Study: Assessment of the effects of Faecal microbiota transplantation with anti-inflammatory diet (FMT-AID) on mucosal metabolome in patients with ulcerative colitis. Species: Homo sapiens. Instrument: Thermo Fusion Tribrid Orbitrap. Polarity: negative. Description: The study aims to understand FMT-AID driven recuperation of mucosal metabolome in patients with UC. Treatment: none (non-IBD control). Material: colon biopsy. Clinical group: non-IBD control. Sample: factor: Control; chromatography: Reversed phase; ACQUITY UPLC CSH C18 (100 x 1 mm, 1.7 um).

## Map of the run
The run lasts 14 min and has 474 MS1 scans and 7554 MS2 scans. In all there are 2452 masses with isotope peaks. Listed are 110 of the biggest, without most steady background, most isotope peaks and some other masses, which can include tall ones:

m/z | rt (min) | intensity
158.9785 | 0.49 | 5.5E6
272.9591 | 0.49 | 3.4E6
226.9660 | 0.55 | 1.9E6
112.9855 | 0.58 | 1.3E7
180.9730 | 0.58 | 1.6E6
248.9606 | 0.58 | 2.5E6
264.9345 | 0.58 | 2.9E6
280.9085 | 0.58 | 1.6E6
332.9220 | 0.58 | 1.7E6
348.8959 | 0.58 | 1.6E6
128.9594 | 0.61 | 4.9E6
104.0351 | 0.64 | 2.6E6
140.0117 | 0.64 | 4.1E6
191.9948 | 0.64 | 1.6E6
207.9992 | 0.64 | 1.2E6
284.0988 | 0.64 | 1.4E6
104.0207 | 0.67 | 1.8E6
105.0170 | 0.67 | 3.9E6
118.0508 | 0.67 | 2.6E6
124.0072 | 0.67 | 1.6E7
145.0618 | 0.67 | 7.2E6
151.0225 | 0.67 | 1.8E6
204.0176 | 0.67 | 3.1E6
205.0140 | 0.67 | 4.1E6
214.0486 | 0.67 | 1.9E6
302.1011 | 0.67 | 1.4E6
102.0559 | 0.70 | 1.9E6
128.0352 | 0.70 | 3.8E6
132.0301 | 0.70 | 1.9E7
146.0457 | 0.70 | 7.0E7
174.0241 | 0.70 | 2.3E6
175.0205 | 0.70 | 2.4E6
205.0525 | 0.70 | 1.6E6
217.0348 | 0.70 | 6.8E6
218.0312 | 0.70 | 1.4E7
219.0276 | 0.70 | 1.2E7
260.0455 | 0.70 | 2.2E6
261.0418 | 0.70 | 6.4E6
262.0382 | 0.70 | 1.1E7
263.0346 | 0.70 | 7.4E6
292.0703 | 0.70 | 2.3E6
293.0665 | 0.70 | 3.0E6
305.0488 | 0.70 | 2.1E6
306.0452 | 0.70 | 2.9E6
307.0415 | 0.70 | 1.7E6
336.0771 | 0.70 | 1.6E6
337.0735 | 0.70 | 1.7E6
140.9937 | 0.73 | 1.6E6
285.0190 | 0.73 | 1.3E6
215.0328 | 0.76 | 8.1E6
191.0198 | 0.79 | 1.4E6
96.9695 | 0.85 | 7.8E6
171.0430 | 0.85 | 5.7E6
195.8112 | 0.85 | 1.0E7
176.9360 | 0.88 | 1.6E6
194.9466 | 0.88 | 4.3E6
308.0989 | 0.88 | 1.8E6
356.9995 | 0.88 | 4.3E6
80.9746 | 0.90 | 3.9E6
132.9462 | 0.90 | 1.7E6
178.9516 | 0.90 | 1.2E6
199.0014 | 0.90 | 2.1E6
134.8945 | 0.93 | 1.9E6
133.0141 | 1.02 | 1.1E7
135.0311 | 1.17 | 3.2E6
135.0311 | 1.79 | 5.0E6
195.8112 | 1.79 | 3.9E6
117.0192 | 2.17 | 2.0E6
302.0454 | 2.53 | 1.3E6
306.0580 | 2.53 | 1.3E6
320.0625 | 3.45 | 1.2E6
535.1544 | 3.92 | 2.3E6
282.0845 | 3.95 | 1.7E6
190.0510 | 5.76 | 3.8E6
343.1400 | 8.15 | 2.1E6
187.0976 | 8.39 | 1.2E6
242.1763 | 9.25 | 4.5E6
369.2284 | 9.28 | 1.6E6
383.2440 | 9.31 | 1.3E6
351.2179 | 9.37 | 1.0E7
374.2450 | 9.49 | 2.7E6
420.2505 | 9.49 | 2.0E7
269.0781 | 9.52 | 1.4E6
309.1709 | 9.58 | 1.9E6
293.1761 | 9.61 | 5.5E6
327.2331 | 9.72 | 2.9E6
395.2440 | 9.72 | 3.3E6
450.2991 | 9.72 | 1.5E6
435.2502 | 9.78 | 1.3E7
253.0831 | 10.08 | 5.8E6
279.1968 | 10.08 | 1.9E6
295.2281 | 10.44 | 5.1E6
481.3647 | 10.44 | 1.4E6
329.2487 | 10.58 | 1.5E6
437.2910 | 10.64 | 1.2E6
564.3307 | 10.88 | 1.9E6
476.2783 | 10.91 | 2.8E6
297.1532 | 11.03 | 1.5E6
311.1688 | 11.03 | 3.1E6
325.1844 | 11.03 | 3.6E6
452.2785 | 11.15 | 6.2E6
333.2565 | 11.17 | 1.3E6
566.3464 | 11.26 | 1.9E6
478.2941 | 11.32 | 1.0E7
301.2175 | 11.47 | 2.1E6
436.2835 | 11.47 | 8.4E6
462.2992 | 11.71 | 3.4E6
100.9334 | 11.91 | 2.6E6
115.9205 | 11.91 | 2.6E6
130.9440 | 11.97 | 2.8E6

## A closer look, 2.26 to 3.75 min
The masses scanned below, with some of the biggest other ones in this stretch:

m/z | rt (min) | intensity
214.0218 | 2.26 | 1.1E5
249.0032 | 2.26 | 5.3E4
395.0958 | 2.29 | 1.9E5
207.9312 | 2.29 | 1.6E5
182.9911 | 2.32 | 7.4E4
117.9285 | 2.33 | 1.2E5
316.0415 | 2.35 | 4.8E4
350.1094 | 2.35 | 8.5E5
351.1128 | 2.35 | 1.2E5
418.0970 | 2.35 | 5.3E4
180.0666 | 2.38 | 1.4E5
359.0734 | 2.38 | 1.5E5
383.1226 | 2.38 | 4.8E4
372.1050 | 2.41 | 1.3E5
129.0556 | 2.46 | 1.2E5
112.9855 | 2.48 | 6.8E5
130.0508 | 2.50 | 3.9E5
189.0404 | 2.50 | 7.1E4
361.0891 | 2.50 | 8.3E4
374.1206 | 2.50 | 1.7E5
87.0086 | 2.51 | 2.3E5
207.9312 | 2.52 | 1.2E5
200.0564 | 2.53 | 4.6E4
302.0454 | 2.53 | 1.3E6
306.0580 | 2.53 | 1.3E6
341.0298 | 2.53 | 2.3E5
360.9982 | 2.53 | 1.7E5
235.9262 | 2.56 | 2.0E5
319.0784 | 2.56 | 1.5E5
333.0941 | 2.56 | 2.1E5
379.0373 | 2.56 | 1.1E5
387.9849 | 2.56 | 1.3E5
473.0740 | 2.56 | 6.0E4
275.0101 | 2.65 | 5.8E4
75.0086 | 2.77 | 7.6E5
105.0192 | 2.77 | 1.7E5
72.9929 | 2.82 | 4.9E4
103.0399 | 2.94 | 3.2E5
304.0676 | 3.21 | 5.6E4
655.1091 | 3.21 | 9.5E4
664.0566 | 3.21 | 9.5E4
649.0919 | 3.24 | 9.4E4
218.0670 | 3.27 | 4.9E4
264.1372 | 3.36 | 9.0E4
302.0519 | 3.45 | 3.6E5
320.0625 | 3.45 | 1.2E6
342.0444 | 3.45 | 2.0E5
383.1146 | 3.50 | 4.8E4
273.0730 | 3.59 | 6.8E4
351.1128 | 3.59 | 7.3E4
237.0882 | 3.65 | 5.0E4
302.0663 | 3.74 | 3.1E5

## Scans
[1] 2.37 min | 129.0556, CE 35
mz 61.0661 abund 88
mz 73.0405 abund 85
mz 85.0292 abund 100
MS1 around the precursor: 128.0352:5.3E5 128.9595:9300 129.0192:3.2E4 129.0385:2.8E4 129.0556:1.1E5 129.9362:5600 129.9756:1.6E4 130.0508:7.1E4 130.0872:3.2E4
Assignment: Composition C6H9O3-; not identified further.
Peaks:
85.0292 C4H5O2-
Chance of each structure for C6H10O3 [M-H]-:
2-Oxohexanoic acid, CCCCC(=O)C(=O)O: 28%
none of these: 72%

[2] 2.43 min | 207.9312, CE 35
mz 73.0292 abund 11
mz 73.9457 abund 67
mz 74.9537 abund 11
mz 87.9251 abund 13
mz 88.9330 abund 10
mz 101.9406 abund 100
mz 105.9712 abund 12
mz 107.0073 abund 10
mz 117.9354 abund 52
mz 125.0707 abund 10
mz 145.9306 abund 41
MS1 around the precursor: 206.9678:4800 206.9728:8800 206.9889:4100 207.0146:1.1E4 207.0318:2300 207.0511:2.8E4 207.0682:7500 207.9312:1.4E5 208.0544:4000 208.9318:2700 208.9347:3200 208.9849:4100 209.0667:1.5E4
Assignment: Likely inorganic or metal-containing ion.

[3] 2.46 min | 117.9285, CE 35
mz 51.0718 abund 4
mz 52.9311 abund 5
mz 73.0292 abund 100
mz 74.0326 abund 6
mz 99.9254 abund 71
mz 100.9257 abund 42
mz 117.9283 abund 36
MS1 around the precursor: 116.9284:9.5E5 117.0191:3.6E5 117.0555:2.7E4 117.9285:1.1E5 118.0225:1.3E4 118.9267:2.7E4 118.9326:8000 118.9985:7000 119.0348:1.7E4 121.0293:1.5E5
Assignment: Likely inorganic or metal-containing ion. A better scan would help confirm this.

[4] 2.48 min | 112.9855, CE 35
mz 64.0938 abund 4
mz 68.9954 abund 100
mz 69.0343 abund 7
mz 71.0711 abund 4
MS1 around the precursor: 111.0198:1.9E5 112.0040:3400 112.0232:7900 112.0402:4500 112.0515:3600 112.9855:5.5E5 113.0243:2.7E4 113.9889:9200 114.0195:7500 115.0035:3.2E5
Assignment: [M-H]- of C2HF3O2; best candidate, uncertain: Trifluoroacetic acid, O=C(O)C(F)(F)F.
Peaks:
68.9954 CF3-
Chance of each structure for C2HF3O2 [M-H]-:
Trifluoroacetic acid, O=C(O)C(F)(F)F: 61%
none of these: 39%

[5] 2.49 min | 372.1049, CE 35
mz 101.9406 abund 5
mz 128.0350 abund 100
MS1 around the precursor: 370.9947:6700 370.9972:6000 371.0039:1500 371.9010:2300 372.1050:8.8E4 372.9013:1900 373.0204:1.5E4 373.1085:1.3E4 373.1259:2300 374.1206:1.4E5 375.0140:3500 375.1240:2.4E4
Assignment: Candidate ion formulas, none certain: C14H18N3O9- 0.66. If right, neutral C14H19N3O9, [M-H]-. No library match.

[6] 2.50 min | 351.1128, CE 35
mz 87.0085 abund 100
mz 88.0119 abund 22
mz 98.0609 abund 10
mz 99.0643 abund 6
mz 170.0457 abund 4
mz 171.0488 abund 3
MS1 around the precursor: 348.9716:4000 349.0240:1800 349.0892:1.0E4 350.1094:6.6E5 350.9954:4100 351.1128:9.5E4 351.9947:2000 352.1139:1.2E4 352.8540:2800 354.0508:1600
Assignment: Ion C13H20NO10-, likely [M-H]- of C13H21NO10; structure open. Likely class: Organooxygen compounds. The selected precursor is its M+1 isotope peak.

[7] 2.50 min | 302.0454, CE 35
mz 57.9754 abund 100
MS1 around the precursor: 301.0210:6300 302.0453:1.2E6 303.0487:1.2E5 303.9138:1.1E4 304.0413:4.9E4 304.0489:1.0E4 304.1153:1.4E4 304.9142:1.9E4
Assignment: Tentative composition C10H12N3O6S-. A better scan would help confirm this.
Peaks:
57.9754 CNS-

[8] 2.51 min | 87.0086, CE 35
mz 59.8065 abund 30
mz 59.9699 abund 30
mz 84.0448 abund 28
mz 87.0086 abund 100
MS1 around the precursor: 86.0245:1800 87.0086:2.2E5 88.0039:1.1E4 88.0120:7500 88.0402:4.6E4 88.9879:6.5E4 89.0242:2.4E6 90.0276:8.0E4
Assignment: Tentative composition C3H3O3-. A better scan would help confirm this.

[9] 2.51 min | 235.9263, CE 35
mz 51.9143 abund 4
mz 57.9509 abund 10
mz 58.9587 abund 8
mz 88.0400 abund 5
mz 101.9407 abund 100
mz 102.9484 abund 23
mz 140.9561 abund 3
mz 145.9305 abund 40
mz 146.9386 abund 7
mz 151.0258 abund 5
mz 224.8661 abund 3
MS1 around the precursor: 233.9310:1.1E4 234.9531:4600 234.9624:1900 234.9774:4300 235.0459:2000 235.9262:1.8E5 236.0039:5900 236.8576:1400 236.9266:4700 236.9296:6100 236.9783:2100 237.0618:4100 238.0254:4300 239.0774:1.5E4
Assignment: Likely inorganic or metal-containing ion.

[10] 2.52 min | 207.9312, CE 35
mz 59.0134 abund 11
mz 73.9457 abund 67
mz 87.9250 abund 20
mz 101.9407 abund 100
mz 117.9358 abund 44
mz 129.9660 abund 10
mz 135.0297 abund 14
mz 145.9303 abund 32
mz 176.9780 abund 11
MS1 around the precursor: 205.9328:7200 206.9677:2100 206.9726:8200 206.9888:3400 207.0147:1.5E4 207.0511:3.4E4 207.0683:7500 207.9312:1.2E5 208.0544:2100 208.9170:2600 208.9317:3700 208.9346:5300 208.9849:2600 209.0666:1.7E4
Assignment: Likely inorganic or metal-containing ion.

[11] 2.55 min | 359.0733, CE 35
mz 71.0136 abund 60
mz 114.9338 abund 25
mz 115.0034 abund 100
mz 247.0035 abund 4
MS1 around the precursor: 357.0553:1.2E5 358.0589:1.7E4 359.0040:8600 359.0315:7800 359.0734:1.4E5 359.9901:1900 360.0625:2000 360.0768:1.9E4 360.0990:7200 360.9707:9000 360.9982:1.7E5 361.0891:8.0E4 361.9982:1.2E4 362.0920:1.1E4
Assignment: Tentative composition C13H15N2O10-.
Peaks:
115.0034 C4H3O4-
71.0136 C3H3O2-

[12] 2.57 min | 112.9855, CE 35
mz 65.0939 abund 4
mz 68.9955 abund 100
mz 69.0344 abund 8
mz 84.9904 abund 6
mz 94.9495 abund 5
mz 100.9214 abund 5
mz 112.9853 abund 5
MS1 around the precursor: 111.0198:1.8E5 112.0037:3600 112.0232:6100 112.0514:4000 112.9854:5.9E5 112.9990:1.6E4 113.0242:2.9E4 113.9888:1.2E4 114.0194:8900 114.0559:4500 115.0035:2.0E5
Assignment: [M-H]- of C2HF3O2, probably Trifluoroacetic acid, O=C(O)C(F)(F)F. Likely class: Carboxylic acids and derivatives.
Peaks:
112.9853 C2F3O2- precursor
84.9904 CF3O-
68.9955 CF3-
Chance of each structure for C2HF3O2 [M-H]-:
Trifluoroacetic acid, O=C(O)C(F)(F)F: 81%
none of these: 19%

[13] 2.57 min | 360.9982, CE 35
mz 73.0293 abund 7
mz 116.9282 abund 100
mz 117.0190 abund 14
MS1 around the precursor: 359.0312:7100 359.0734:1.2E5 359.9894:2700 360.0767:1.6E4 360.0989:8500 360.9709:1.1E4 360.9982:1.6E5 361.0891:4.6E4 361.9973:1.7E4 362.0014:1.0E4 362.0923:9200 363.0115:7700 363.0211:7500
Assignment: Likely inorganic or metal-containing ion.

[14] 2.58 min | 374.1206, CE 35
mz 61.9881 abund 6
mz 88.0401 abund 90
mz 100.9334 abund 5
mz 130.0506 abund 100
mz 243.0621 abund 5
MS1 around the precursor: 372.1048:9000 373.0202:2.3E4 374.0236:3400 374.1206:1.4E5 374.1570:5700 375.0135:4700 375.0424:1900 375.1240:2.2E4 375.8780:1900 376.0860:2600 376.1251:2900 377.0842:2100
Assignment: C14H20N3O9- fits the precursor's mass; [M-H]- of C14H21N3O9. Structure not assigned.
Peaks:
243.0621 C9H11N2O6-
130.0506 C5H8NO3-
88.0401 C3H6NO2-

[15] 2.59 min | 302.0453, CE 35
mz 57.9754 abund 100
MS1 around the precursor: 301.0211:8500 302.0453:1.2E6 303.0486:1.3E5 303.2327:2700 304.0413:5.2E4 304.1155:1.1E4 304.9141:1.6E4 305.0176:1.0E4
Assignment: Tentative composition C10H12N3O6S-. A better scan would help confirm this.
Peaks:
57.9754 CNS-

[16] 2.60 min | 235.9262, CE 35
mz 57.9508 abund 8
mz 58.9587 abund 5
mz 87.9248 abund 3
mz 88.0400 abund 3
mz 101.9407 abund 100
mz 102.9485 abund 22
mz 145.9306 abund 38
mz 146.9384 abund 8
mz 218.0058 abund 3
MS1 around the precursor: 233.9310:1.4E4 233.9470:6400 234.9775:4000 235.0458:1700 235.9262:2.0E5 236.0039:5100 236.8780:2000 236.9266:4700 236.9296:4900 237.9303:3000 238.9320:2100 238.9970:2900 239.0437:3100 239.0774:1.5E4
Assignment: Likely inorganic or metal-containing ion.

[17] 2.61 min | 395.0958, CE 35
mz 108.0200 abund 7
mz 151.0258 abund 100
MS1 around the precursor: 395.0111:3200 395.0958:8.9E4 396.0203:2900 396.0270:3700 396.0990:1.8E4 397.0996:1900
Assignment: Formula: undetermined. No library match.

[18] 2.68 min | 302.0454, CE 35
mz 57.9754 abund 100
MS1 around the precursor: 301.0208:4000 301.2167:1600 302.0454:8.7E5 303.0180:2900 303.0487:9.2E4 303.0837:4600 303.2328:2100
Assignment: Tentative composition C10H12N3O6S-. A better scan would help confirm this.
Peaks:
57.9754 CNS-

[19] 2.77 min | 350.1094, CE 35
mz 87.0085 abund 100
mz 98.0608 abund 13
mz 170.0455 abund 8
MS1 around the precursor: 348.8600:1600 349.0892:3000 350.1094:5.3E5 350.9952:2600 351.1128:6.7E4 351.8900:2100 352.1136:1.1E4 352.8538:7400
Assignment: Ion C13H20NO10-, likely [M-H]- of C13H21NO10; structure open. Likely class: Organooxygen compounds.
Peaks:
170.0455 C7H8NO4-
98.0608 C5H8NO-
87.0085 C3H3O3-
Chance of each structure for C13H21NO10 [M-H]-:
N-Acetyl-9-O-acetylneuraminic acid, CC(=O)NC1C(O)CC(O)(C(=O)O)OC1C(O)C(O)COC(C)=O: 47%
7-O-Acetyl-N-acetylneuraminic acid, CC(=O)NC1C(O)CC(O)(C(=O)O)OC1C(OC(C)=O)C(O)CO: 10%
CC(=O)NC(C(O)CC(=O)C(=O)O)C(O)C(O)C(O)COC(C)=O: 5%
CC(=O)NC1C(O)CC(O)(C(=O)O)OC1C(O)C(CO)OC(C)=O: 4%
CC(=O)NC1C(OC(C)=O)CC(O)(C(=O)O)OC1C(O)C(O)CO: 3%
none of these: 31%

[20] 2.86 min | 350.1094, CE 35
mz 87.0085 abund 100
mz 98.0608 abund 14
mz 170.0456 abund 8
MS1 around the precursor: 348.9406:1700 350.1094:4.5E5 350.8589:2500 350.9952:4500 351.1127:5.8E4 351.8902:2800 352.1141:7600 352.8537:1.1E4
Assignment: Ion C13H20NO10-, likely [M-H]- of C13H21NO10; structure open. Likely class: Organooxygen compounds.
Peaks:
170.0456 C7H8NO4-
98.0608 C5H8NO-
87.0085 C3H3O3-
Chance of each structure for C13H21NO10 [M-H]-:
N-Acetyl-9-O-acetylneuraminic acid, CC(=O)NC1C(O)CC(O)(C(=O)O)OC1C(O)C(O)COC(C)=O: 47%
7-O-Acetyl-N-acetylneuraminic acid, CC(=O)NC1C(O)CC(O)(C(=O)O)OC1C(OC(C)=O)C(O)CO: 10%
CC(=O)NC(C(O)CC(=O)C(=O)O)C(O)C(O)C(O)COC(C)=O: 5%
CC(=O)NC1C(O)CC(O)(C(=O)O)OC1C(O)C(CO)OC(C)=O: 4%
CC(=O)NC1C(OC(C)=O)CC(O)(C(=O)O)OC1C(O)C(O)CO: 3%
none of these: 31%

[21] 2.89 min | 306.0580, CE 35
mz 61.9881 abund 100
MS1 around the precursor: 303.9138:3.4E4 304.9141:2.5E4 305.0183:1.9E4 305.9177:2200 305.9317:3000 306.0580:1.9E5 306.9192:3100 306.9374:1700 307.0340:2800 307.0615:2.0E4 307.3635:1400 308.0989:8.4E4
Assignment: The ion is best explained as C9H12N3O9-.

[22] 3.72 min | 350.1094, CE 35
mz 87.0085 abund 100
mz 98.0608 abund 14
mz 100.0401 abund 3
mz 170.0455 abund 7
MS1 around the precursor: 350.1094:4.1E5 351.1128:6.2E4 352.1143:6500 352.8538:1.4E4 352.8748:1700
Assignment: Ion C13H20NO10-, likely [M-H]- of C13H21NO10; structure open. Likely class: Organooxygen compounds.
Peaks:
170.0455 C7H8NO4-
98.0608 C5H8NO-
87.0085 C3H3O3-
Chance of each structure for C13H21NO10 [M-H]-:
N-Acetyl-9-O-acetylneuraminic acid, CC(=O)NC1C(O)CC(O)(C(=O)O)OC1C(O)C(O)COC(C)=O: 47%
7-O-Acetyl-N-acetylneuraminic acid, CC(=O)NC1C(O)CC(O)(C(=O)O)OC1C(OC(C)=O)C(O)CO: 10%
CC(=O)NC(C(O)CC(=O)C(=O)O)C(O)C(O)C(O)COC(C)=O: 5%
CC(=O)NC1C(O)CC(O)(C(=O)O)OC1C(O)C(CO)OC(C)=O: 4%
CC(=O)NC1C(OC(C)=O)CC(O)(C(=O)O)OC1C(O)C(O)CO: 3%
none of these: 31%

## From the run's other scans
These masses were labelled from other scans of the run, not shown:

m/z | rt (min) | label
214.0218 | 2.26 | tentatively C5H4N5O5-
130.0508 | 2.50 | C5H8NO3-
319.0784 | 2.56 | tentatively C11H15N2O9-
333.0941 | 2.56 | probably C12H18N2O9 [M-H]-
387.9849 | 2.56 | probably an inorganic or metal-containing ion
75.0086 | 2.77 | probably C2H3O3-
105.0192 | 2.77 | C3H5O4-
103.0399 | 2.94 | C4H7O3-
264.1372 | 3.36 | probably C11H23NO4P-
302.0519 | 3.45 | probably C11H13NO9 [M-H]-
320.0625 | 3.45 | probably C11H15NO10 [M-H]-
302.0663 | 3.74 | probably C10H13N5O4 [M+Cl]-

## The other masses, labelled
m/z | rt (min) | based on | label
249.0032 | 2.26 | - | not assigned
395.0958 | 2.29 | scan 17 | not assigned
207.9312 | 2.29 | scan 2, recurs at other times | probably an inorganic or metal-containing ion (perhaps background, or a peak's tail)
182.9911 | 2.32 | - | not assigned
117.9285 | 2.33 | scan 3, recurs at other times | probably an inorganic or metal-containing ion (perhaps background, or a peak's tail)
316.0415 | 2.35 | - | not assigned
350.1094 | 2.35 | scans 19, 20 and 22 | probably C13H21NO10 [M-H]-
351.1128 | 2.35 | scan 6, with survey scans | probably an isotope peak of 350.1094
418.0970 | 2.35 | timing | probably [M-H+HCOONa]- of the molecule that gives 350.1094 (C13H21NO10)
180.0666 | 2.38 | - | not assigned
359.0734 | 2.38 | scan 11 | tentatively C13H15N2O10-
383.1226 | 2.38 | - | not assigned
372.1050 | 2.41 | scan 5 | not assigned
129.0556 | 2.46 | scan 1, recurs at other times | C6H9O3- (perhaps background, or a peak's tail)
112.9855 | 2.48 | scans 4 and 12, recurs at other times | likely Trifluoroacetic acid, C2HF3O2 [M-H]-, usually a lab contaminant (perhaps background, or a peak's tail)
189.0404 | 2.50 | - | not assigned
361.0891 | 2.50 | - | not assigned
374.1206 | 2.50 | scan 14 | probably C14H21N3O9 [M-H]-
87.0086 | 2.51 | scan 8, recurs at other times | tentatively C3H3O3- (perhaps background, or a peak's tail)
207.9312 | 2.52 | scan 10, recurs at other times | probably an inorganic or metal-containing ion (perhaps background, or a peak's tail)
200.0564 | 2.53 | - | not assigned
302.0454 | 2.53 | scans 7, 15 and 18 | tentatively C10H12N3O6S-
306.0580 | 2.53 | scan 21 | C9H12N3O9-
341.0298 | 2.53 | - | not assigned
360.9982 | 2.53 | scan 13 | probably an inorganic or metal-containing ion
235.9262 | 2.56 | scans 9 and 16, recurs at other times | probably an inorganic or metal-containing ion (perhaps background, or a peak's tail)
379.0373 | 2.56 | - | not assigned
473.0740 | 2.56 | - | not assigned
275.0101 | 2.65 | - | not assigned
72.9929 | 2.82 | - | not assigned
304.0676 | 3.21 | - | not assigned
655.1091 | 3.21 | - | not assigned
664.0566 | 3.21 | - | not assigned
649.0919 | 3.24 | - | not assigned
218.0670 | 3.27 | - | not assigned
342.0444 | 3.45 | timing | probably [M+Na-2H]- of the molecule that gives 320.0625 (C11H15NO10)
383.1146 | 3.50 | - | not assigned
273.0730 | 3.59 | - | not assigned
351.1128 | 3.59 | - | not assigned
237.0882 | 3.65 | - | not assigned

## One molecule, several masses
- At 2.35 min, 2 masses probably come from one molecule, C13H21NO10: 350.1094 [M-H]- and 418.0970 [M-H+HCOONa]-.
- At 3.45 min, 2 masses probably come from one molecule, C11H15NO10: 320.0625 [M-H]- and 342.0444 [M+Na-2H]-.